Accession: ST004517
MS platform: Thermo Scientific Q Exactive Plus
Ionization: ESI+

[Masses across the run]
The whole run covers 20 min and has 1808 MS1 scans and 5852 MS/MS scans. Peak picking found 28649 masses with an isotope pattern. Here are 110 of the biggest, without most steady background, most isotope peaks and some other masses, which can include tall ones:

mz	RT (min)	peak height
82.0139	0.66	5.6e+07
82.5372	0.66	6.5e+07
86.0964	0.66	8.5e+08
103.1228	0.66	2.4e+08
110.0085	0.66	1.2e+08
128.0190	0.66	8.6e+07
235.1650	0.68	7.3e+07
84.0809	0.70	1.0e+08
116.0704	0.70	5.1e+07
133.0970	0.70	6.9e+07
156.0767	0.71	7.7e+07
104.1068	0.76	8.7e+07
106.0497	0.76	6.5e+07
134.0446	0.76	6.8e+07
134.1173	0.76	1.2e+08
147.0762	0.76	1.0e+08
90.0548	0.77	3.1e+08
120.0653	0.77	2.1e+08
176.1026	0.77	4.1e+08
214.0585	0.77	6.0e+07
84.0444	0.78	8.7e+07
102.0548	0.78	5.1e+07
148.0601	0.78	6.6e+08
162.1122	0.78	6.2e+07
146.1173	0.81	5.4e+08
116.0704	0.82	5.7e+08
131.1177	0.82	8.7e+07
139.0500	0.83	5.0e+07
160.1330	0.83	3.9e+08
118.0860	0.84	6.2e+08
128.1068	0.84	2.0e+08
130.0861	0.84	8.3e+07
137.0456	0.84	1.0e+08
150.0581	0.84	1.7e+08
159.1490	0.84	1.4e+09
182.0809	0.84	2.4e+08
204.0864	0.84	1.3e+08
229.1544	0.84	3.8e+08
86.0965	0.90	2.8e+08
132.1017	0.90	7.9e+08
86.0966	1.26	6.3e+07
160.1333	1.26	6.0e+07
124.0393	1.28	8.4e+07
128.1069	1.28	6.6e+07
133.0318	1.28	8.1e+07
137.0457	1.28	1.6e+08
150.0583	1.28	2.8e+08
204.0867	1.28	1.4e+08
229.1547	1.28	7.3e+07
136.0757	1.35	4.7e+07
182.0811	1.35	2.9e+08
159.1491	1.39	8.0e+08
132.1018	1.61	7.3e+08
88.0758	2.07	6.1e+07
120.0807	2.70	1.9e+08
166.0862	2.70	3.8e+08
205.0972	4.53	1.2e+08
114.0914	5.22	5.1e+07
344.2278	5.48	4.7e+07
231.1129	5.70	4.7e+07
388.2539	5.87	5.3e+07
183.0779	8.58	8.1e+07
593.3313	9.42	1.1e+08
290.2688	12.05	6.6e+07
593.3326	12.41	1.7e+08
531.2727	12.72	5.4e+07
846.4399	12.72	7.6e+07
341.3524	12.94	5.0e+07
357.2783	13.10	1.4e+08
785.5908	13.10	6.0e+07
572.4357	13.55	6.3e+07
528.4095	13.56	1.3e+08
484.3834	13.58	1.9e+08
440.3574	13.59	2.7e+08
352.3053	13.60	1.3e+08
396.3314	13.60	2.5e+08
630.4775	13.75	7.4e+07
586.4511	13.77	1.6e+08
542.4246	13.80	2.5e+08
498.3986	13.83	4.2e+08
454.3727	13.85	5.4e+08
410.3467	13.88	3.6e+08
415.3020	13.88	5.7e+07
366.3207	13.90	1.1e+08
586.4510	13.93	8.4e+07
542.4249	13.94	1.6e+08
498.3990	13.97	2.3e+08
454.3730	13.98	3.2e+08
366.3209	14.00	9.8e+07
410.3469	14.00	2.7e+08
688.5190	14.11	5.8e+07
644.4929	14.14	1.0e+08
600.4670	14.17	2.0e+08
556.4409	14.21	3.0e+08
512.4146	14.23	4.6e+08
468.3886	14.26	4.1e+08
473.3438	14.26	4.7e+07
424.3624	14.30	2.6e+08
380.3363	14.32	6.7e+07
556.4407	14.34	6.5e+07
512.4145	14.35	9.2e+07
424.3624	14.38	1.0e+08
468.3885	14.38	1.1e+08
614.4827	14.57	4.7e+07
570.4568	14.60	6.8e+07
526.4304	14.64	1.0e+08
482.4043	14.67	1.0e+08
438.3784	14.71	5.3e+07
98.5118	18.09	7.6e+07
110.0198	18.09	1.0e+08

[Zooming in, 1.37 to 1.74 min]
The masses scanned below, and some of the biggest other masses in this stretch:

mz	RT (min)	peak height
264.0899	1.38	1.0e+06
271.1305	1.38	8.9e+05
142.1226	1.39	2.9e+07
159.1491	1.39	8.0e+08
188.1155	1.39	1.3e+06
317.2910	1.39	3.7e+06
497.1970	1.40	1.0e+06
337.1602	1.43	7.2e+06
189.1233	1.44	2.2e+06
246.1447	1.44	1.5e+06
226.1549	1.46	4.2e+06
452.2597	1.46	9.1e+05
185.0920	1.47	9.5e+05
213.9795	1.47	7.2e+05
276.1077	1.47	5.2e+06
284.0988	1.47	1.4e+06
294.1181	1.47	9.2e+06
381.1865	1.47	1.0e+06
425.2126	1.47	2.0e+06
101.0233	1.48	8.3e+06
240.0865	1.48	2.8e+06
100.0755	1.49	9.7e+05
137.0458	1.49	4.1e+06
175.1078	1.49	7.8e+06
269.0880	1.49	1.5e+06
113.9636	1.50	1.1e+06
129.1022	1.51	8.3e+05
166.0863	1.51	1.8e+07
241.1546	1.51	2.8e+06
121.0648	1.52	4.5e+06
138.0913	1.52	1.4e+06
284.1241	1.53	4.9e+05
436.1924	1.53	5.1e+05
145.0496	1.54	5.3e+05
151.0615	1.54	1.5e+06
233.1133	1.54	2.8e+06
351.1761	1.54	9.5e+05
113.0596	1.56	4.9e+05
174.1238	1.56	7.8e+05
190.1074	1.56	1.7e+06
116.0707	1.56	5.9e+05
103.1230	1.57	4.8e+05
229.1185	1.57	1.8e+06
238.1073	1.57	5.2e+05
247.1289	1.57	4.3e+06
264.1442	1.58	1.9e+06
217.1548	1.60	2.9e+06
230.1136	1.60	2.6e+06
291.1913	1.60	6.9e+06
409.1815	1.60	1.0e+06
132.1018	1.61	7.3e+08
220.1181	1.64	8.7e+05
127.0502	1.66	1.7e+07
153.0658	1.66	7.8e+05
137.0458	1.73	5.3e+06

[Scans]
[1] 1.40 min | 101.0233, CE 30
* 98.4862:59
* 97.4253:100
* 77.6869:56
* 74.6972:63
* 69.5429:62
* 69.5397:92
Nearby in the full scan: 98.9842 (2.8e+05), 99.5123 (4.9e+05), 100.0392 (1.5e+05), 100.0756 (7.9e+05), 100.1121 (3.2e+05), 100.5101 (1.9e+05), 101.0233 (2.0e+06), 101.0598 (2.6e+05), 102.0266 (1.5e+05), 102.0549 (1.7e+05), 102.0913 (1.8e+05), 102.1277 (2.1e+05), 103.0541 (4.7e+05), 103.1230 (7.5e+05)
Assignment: Tentative composition C4H5O3+. Possibly formed in the source. Much of the strong signal is not assigned to this ion.

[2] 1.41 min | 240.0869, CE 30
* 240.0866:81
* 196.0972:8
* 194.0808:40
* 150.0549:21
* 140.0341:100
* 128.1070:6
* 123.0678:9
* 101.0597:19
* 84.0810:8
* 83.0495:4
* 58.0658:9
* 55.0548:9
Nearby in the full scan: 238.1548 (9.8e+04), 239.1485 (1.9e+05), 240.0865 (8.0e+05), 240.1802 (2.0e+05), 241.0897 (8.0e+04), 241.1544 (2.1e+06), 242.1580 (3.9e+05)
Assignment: Ion C11H14NO5+, likely [M+H]+ of C11H13NO5; structure open. Estimated probability 0.92.
Assigned peaks: 55.0548 C4H7+; 58.0658 C3H8N+; 83.0495 C5H7O+; 84.0810 C5H10N+; 101.0597 C5H9O2+; 140.0341 C6H6NO3+; 150.0549 C8H8NO2+ loss of C3H6O3; 194.0808 C10H12NO3+ loss of CH2O2; 196.0972 C10H14NO3+ loss of CO2; 240.0866 precursor

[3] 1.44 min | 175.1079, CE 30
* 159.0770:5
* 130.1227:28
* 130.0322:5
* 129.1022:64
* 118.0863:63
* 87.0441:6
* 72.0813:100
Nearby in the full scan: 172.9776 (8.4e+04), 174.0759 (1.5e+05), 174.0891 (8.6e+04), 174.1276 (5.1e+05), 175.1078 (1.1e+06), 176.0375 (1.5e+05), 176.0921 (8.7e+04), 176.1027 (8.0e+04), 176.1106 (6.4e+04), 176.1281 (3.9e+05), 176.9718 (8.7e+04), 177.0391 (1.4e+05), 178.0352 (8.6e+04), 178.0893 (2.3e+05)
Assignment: [M+H]+ of Gly-Val (C7H14N2O3); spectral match. CC(C)C(NC(=O)CN)C(=O)O Could also be CC(CC(N)=O)NC(C)C(=O)O. (Organic acids and derivatives > Carboxylic acids and derivatives).
Assigned peaks: 72.0813 C4H10N+; 87.0441 C4H7O2+ loss of C3H8N2O; 118.0863 C5H12NO2+ loss of C2H3NO; 129.1022 C6H13N2O+ loss of CH2O2; 159.0770 C6H11N2O3+ loss of CH4

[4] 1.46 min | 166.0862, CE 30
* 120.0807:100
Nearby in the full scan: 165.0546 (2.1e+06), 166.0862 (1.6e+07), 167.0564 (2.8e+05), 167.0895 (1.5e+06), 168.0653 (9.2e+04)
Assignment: Neutral formula C9H11NO2 ([M+H]+); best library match Phenylalanine, SMILES NC(Cc1ccccc1)C(=O)O. (Organic acids and derivatives > Carboxylic acids and derivatives).
Assigned peaks: 120.0807 C8H10N+ loss of CH2O2

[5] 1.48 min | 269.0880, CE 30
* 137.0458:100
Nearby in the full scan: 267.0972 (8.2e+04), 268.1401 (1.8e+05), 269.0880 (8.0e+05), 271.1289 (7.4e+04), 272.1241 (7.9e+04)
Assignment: Tentatively Inosine, O=c1nc[nH]c2c1ncn2C1OC(CO)C(O)C1O or a related isomer (C10H12N4O5, [M+H]+). Estimated probability 0.52.
Assigned peaks: 137.0458 C5H5N4O+
Structure candidates for C10H12N4O5 [M+H]+, most likely first: Inosine, O=c1nc[nH]c2c1ncn2C1OC(CO)C(O)C1O: 0.34; Allopurinol riboside, OCC1OC(n2ncc3c(O)ncnc32)C(O)C1O: 0.07; O=c1ncn(C2OC(CO)C(O)C2O)c2nc[nH]c12: 0.04; none of these: 0.55

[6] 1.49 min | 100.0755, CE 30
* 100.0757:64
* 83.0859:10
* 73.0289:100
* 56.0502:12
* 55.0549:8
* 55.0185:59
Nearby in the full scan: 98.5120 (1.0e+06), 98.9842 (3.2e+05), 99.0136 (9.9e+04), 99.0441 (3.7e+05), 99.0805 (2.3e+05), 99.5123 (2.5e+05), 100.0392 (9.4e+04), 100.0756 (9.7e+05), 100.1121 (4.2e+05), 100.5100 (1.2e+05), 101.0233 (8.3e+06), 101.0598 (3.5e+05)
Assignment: The ion is C5H10NO+.

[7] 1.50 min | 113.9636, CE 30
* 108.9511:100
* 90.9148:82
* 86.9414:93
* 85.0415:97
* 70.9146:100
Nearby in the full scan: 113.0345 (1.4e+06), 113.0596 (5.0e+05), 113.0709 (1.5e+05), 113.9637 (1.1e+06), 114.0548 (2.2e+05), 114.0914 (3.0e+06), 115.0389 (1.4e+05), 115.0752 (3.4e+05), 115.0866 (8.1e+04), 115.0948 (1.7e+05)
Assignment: Reads as inorganic or metal-containing ion. Estimated probability 0.65. The spectrum may be mixed.

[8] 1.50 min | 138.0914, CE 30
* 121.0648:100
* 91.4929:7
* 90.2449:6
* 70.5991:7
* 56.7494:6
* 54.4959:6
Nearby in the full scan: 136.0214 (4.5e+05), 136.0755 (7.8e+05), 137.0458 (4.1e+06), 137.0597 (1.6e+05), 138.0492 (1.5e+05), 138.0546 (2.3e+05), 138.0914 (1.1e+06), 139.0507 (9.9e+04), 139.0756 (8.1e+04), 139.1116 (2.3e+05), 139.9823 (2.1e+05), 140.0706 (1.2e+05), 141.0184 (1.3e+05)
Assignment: The ion is C8H12NO+. A better scan would help confirm this. Estimated probability 0.98.
Assigned peaks: 121.0648 C8H9O+ loss of NH3

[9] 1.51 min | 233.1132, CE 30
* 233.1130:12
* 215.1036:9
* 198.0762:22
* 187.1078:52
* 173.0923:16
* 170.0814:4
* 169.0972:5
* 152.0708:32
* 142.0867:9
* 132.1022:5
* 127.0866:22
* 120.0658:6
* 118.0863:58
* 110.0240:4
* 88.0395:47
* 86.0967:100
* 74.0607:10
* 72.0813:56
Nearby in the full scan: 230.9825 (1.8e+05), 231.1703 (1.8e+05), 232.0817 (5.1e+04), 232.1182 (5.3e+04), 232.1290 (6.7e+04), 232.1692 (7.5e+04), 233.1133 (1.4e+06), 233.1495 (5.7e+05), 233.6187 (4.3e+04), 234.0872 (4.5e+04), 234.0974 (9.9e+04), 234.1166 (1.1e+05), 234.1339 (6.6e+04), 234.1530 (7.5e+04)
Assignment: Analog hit: aspartylleucine | CC(C)CC(NC(=O)C(N)CC(=O)O)C(=O)O | [M+H]+ | delta -14.0157 | -CH2. 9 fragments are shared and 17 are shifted. So [M+H]+ of C9H16N2O5. Likely change: one CH2 fewer (demethylated form or lower homolog). The scaffold is a hypothesis.
Assigned peaks: 72.0813 C4H10N+; 74.0607 C3H8NO+; 86.0967 C5H12N+; 88.0395 C3H6NO2+; 110.0240 C5H4NO2+; 118.0863 C5H12NO2+; 127.0866 C6H11N2O+; 132.1022 C6H14NO2+; 142.0867 C7H12NO2+ loss of C2H5NO3; 152.0708 C8H10NO2+; 169.0972 C8H13N2O2+ loss of CH2O2 + H2O; 170.0814 C8H12NO3+ loss of CH5NO2; 173.0923 C7H13N2O3+ loss of C2H4O2; 187.1078 C8H15N2O3+ loss of CH2O2; 198.0762 C9H12NO4+ loss of H2O + NH3; 215.1036 C9H15N2O4+ loss of H2O; 233.1130 precursor

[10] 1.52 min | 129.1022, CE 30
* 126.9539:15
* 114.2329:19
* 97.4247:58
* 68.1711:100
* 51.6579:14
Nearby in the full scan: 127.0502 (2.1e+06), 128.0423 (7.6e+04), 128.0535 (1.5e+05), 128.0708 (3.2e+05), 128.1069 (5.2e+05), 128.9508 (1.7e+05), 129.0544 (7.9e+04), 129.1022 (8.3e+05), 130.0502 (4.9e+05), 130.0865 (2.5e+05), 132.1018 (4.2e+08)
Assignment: Elutes with scan 3, which has this ion among its fragments, so it may be a piece broken off in the ion source. Without that clue: Tentative composition C6H13N2O+. Possibly formed in the source. Much of the strong signal is not assigned to this ion.

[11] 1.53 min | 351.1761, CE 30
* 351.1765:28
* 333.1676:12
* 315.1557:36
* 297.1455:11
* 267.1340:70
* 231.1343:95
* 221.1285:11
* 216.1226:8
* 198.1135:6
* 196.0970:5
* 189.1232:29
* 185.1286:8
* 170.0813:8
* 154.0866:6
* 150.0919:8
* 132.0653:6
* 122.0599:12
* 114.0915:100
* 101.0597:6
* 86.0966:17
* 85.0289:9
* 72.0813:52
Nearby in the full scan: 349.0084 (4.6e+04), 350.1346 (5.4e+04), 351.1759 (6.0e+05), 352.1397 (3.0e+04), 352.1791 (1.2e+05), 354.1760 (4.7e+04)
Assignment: Ion C14H27N2O8+, likely [M+H]+ of C14H26N2O8; structure open. Estimated probability 0.78.
Assigned peaks: 72.0813 C4H10N+; 85.0289 C4H5O2+; 86.0966 C5H12N+; 101.0597 C5H9O2+; 114.0915 C6H12NO+; 122.0599 C7H8NO+; 132.0653 C5H10NO3+; 150.0919 C9H12NO+; 154.0866 C8H12NO2+; 170.0813 C8H12NO3+; 185.1286 C9H17N2O2+; 189.1232 C8H17N2O3+; 216.1226 C10H18NO4+; 221.1285 C12H17N2O2+; 231.1343 C10H19N2O4+; 267.1340 C13H19N2O4+; 297.1455 C14H21N2O5+ loss of 3 H2O; 315.1557 C14H23N2O6+ loss of 2 H2O; 351.1765 precursor
Structure candidates for C14H26N2O8 [M+H]+, most likely first: CC(NC(=O)C(NC1OC(CO)C(O)C(O)C1O)C(C)C)C(=O)O (in silico): 0.10; none of these: 0.90

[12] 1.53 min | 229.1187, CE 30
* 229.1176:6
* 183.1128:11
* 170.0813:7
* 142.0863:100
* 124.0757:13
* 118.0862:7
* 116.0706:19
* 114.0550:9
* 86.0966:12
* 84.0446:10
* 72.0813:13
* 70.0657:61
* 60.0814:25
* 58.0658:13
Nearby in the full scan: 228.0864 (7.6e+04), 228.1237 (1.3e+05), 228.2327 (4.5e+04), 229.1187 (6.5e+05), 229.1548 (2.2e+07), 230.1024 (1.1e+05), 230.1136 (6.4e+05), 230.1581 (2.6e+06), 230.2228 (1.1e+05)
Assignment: The ion is C10H17N2O4+. Estimated probability 1.00. Likely class: Carboxylic acids and derivatives.
Assigned peaks: 58.0658 C3H8N+; 60.0814 C3H10N+; 70.0657 C4H8N+; 72.0813 C4H10N+; 84.0446 C4H6NO+; 86.0966 C5H12N+; 114.0550 C5H8NO2+; 116.0706 C5H10NO2+; 118.0862 C5H12NO2+; 124.0757 C7H10NO+; 142.0863 C7H12NO2+ loss of C3H5NO2; 170.0813 C8H12NO3+ loss of C2H5NO; 183.1128 C9H15N2O2+ loss of CH2O2; 229.1176 precursor

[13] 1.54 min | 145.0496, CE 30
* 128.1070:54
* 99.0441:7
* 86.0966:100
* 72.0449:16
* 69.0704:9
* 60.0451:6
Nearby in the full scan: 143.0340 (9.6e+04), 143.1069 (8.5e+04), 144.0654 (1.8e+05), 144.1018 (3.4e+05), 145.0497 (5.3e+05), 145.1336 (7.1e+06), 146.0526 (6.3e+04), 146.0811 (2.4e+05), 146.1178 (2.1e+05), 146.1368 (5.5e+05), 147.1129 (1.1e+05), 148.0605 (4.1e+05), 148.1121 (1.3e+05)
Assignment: Small ions: 99.0441 C5H7O2+, 72.0449 C3H6NO+, 69.0704 C5H9+. The spectrum may be mixed.

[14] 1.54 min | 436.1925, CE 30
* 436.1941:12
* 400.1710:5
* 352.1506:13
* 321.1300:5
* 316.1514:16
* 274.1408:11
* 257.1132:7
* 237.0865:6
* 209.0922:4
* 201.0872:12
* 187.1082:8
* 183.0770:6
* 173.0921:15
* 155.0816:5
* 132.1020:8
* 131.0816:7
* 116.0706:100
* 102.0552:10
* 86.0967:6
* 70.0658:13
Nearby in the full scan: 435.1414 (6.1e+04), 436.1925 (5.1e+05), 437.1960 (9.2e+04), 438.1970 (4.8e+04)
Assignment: Ion C17H30N3O10+, likely [M+H]+ of C17H29N3O10; structure open. Estimated probability 0.99.
Assigned peaks: 70.0658 C4H8N+; 86.0967 C5H12N+; 102.0552 C4H8NO2+; 116.0706 C5H10NO2+; 131.0816 C5H11N2O2+; 132.1020 C6H14NO2+; 155.0816 C7H11N2O2+; 173.0921 C7H13N2O3+; 183.0770 C8H11N2O3+; 187.1082 C8H15N2O3+; 201.0872 C8H13N2O4+; 209.0922 C10H13N2O3+; 237.0865 C11H13N2O4+; 257.1132 C11H17N2O5+; 321.1300 C12H21N2O8+; 352.1506 C16H22N3O6+; 400.1710 C17H26N3O8+ loss of 2 H2O; 436.1941 precursor

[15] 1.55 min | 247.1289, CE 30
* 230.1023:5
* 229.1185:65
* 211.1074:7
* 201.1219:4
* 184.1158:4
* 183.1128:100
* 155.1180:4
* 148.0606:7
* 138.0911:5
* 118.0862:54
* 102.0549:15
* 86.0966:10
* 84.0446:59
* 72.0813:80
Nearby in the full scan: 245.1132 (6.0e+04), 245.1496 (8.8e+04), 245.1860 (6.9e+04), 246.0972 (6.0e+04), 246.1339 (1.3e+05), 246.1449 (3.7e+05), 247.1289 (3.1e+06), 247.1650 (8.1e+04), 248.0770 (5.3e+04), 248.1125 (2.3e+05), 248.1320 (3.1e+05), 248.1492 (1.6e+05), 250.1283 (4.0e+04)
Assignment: Tentatively H-glu-val-oh, CC(C)C(NC(=O)C(N)CCC(=O)O)C(=O)O or a related isomer (C10H18N2O5, [M+H]+). Estimated probability 0.65. Likely class: Carboxylic acids and derivatives.
Assigned peaks: 72.0813 C4H10N+; 84.0446 C4H6NO+; 86.0966 C5H12N+; 102.0549 C4H8NO2+; 118.0862 C5H12NO2+; 138.0911 C8H12NO+; 148.0606 C5H10NO4+ loss of C5H9NO; 155.1180 C8H15N2O+ loss of C2H4O4; 183.1128 C9H15N2O2+ loss of CH2O2 + H2O; 211.1074 C10H15N2O3+ loss of 2 H2O; 229.1185 C10H17N2O4+ loss of H2O; 230.1023 C10H16NO5+ loss of NH3

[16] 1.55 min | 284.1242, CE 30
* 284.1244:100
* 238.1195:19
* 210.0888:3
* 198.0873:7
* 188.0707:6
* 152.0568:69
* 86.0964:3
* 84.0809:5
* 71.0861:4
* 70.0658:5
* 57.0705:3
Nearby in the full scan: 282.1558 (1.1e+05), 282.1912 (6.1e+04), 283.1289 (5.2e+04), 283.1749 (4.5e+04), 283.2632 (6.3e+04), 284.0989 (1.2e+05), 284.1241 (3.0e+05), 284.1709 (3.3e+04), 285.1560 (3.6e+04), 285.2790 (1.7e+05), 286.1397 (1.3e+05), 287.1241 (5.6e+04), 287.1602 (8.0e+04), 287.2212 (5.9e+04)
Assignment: Precursor loses CH2O2 to 238.1195. Small ions: 84.0809 C5H10N+, 71.0861 C5H11+.

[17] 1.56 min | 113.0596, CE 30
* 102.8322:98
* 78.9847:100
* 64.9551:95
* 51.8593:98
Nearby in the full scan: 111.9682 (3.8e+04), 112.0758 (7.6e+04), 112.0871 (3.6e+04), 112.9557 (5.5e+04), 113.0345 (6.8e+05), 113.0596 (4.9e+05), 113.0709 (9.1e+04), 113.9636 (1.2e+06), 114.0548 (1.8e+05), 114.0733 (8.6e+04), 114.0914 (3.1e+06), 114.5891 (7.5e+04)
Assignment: Tentative composition C6H9O2+. A better scan would help confirm this. Much of the strong signal is not assigned to this ion. The spectrum may be mixed.

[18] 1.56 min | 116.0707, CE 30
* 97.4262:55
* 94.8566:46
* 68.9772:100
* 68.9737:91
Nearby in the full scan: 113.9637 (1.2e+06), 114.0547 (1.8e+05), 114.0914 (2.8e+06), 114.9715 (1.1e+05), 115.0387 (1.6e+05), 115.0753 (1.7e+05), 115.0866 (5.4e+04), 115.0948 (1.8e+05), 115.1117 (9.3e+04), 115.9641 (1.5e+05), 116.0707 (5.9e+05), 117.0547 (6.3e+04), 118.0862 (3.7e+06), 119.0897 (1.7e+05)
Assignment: The ion is C5H10NO2+. Much of the strong signal is not assigned to this ion.

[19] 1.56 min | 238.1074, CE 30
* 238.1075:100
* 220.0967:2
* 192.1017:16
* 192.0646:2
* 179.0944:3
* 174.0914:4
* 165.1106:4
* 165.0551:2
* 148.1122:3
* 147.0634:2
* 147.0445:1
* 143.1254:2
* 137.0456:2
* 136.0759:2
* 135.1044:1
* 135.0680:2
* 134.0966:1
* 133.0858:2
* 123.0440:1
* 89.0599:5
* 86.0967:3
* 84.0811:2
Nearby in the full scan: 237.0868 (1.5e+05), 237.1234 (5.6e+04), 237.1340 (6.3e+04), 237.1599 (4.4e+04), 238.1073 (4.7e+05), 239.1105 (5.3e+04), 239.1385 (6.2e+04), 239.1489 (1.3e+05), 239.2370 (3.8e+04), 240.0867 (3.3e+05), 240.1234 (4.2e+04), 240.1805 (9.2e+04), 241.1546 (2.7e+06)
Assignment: Ion C12H16NO4+, likely [M+H]+ of C12H15NO4; structure open. Estimated probability 0.82.
Assigned peaks: 84.0811 C5H10N+; 86.0967 C5H12N+; 89.0599 C4H9O2+; 123.0440 C7H7O2+; 133.0858 C6H13O3+; 134.0966 C9H12N+; 135.0680 C8H9NO+•; 136.0759 C8H10NO+; 147.0445 C9H7O2+ loss of C3H9NO2; 148.1122 C10H14N+ loss of C2H2O4; 165.0551 C9H9O3+ loss of C3H7NO; 174.0914 C11H12NO+ loss of CH2O2 + H2O; 179.0944 C10H13NO2+•; 192.0646 C10H10NO3+ loss of C2H6O; 192.1017 C11H14NO2+ loss of CH2O2; 220.0967 C12H14NO3+ loss of H2O; 238.1075 precursor

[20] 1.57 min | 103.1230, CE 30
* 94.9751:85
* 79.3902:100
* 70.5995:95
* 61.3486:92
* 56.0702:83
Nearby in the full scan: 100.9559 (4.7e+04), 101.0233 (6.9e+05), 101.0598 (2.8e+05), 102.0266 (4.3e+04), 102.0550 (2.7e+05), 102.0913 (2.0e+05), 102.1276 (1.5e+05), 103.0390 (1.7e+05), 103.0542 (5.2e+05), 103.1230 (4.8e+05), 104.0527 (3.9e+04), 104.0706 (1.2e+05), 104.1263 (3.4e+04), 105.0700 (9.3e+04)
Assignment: The ion is C5H15N2+. This ion alone may not settle the call. Much of the strong signal is not assigned to this ion. The spectrum may be mixed.

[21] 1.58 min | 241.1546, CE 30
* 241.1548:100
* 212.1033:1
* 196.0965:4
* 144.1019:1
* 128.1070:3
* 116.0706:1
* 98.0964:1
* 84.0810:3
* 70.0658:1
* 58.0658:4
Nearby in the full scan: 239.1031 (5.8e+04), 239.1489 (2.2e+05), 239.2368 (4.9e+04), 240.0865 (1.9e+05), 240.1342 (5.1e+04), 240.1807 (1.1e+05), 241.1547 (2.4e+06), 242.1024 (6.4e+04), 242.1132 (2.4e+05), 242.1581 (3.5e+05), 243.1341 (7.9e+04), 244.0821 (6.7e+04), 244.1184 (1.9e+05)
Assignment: The ion is C12H21N2O3+. Estimated probability 1.00. Likely class: Carboxylic acids and derivatives.
Assigned peaks: 58.0658 C3H8N+; 70.0658 C4H8N+; 84.0810 C5H10N+; 98.0964 C6H12N+; 116.0706 C5H10NO2+; 128.1070 C7H14NO+; 144.1019 C7H14NO2+ loss of C5H7NO; 196.0965 C10H14NO3+ loss of C2H7N; 241.1548 precursor

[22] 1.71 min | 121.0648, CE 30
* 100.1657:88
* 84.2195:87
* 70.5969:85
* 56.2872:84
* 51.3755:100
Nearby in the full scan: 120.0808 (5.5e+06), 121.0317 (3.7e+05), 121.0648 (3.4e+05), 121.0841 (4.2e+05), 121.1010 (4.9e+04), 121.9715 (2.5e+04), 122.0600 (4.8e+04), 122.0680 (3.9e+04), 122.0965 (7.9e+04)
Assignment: The ion is C8H9O+. Possibly formed in the source. Much of the strong signal is not assigned to this ion. The spectrum may be mixed.

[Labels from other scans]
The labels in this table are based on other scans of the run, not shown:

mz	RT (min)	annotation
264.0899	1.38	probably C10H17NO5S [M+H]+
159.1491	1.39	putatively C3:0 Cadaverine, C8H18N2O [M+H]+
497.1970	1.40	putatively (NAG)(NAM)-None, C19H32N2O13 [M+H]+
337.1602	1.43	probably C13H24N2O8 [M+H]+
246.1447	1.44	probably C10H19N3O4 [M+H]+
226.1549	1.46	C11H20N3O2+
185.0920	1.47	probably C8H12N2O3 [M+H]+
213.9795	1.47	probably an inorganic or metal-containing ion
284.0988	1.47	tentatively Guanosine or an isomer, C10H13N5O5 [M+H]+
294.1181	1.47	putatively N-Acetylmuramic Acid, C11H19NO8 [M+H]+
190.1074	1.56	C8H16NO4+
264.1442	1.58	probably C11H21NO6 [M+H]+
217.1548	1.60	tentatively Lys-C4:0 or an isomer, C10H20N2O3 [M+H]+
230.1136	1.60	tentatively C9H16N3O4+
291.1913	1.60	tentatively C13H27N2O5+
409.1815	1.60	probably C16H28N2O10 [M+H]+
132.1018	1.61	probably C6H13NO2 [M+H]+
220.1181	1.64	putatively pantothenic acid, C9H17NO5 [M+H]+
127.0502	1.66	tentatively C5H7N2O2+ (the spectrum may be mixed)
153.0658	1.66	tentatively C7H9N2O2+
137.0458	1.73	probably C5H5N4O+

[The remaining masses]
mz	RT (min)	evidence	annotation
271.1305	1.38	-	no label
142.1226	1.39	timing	probably [M+H-NH3]+ of the molecule that gives 159.1491 (putatively C3:0 Cadaverine)
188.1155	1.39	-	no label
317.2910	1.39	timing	probably [2M+H]+ of the molecule that gives 159.1491 (putatively C3:0 Cadaverine)
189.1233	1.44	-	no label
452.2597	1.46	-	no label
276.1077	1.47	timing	probably [M+H-H2O]+ of the molecule that gives 294.1181 (putatively N-Acetylmuramic Acid)
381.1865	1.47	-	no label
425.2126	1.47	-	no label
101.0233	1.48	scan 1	tentatively C4H5O3+ (the spectrum may be mixed)
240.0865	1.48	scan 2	probably C11H13NO5 [M+H]+
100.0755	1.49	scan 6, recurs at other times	probably C5H10NO+ (perhaps background, or a peak's tail)
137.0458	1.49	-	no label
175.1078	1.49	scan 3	putatively Gly-Val or an isomer, C7H14N2O3 [M+H]+
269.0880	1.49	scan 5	tentatively Inosine or an isomer, C10H12N4O5 [M+H]+
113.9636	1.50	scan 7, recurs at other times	probably an inorganic or metal-containing ion (perhaps background, or a peak's tail)
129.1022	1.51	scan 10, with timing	C6H13N2O+, probably an in-source fragment of the molecule that gives 175.1078 (putatively Gly-Val or an isomer)
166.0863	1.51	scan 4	putatively Phenylalanine, C9H11NO2 [M+H]+
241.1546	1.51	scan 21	C12H21N2O3+
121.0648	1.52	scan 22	probably C8H9O+ (the spectrum may be mixed)
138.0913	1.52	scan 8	probably C8H12NO+
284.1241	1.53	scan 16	no label
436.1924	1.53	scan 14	probably C17H29N3O10 [M+H]+
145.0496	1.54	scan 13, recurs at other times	no label (perhaps background, or a peak's tail)
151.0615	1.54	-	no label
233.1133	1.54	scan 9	probably C9H16N2O5 [M+H]+
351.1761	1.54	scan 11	probably C14H26N2O8 [M+H]+
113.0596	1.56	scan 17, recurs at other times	tentatively C6H9O2+ (the spectrum may be mixed) (perhaps background, or a peak's tail)
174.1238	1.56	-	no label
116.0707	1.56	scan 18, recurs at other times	probably C5H10NO2+ (the spectrum may be mixed) (perhaps background, or a peak's tail)
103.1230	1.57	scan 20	probably C5H15N2+ (the spectrum may be mixed)
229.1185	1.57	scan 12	C10H17N2O4+
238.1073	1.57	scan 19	probably C12H15NO4 [M+H]+
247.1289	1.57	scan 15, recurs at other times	tentatively H-glu-val-oh or an isomer, C10H18N2O5 [M+H]+ (perhaps background, or a peak's tail)

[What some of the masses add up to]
- At 1.39 min, 3 masses probably come from one molecule, putatively C3:0 Cadaverine (C8H18N2O): 159.1491 [M+H]+, 317.2910 [2M+H]+ and 142.1226 [M+H-NH3]+.
- At 1.47 min, 2 masses probably come from one molecule, putatively N-Acetylmuramic Acid (C11H19NO8): 294.1181 [M+H]+ and 276.1077 [M+H-H2O]+.
- At 1.49 min, 2 masses probably come from one molecule, putatively Gly-Val or an isomer (C7H14N2O3): 175.1078 [M+H]+ and 129.1022 fragment.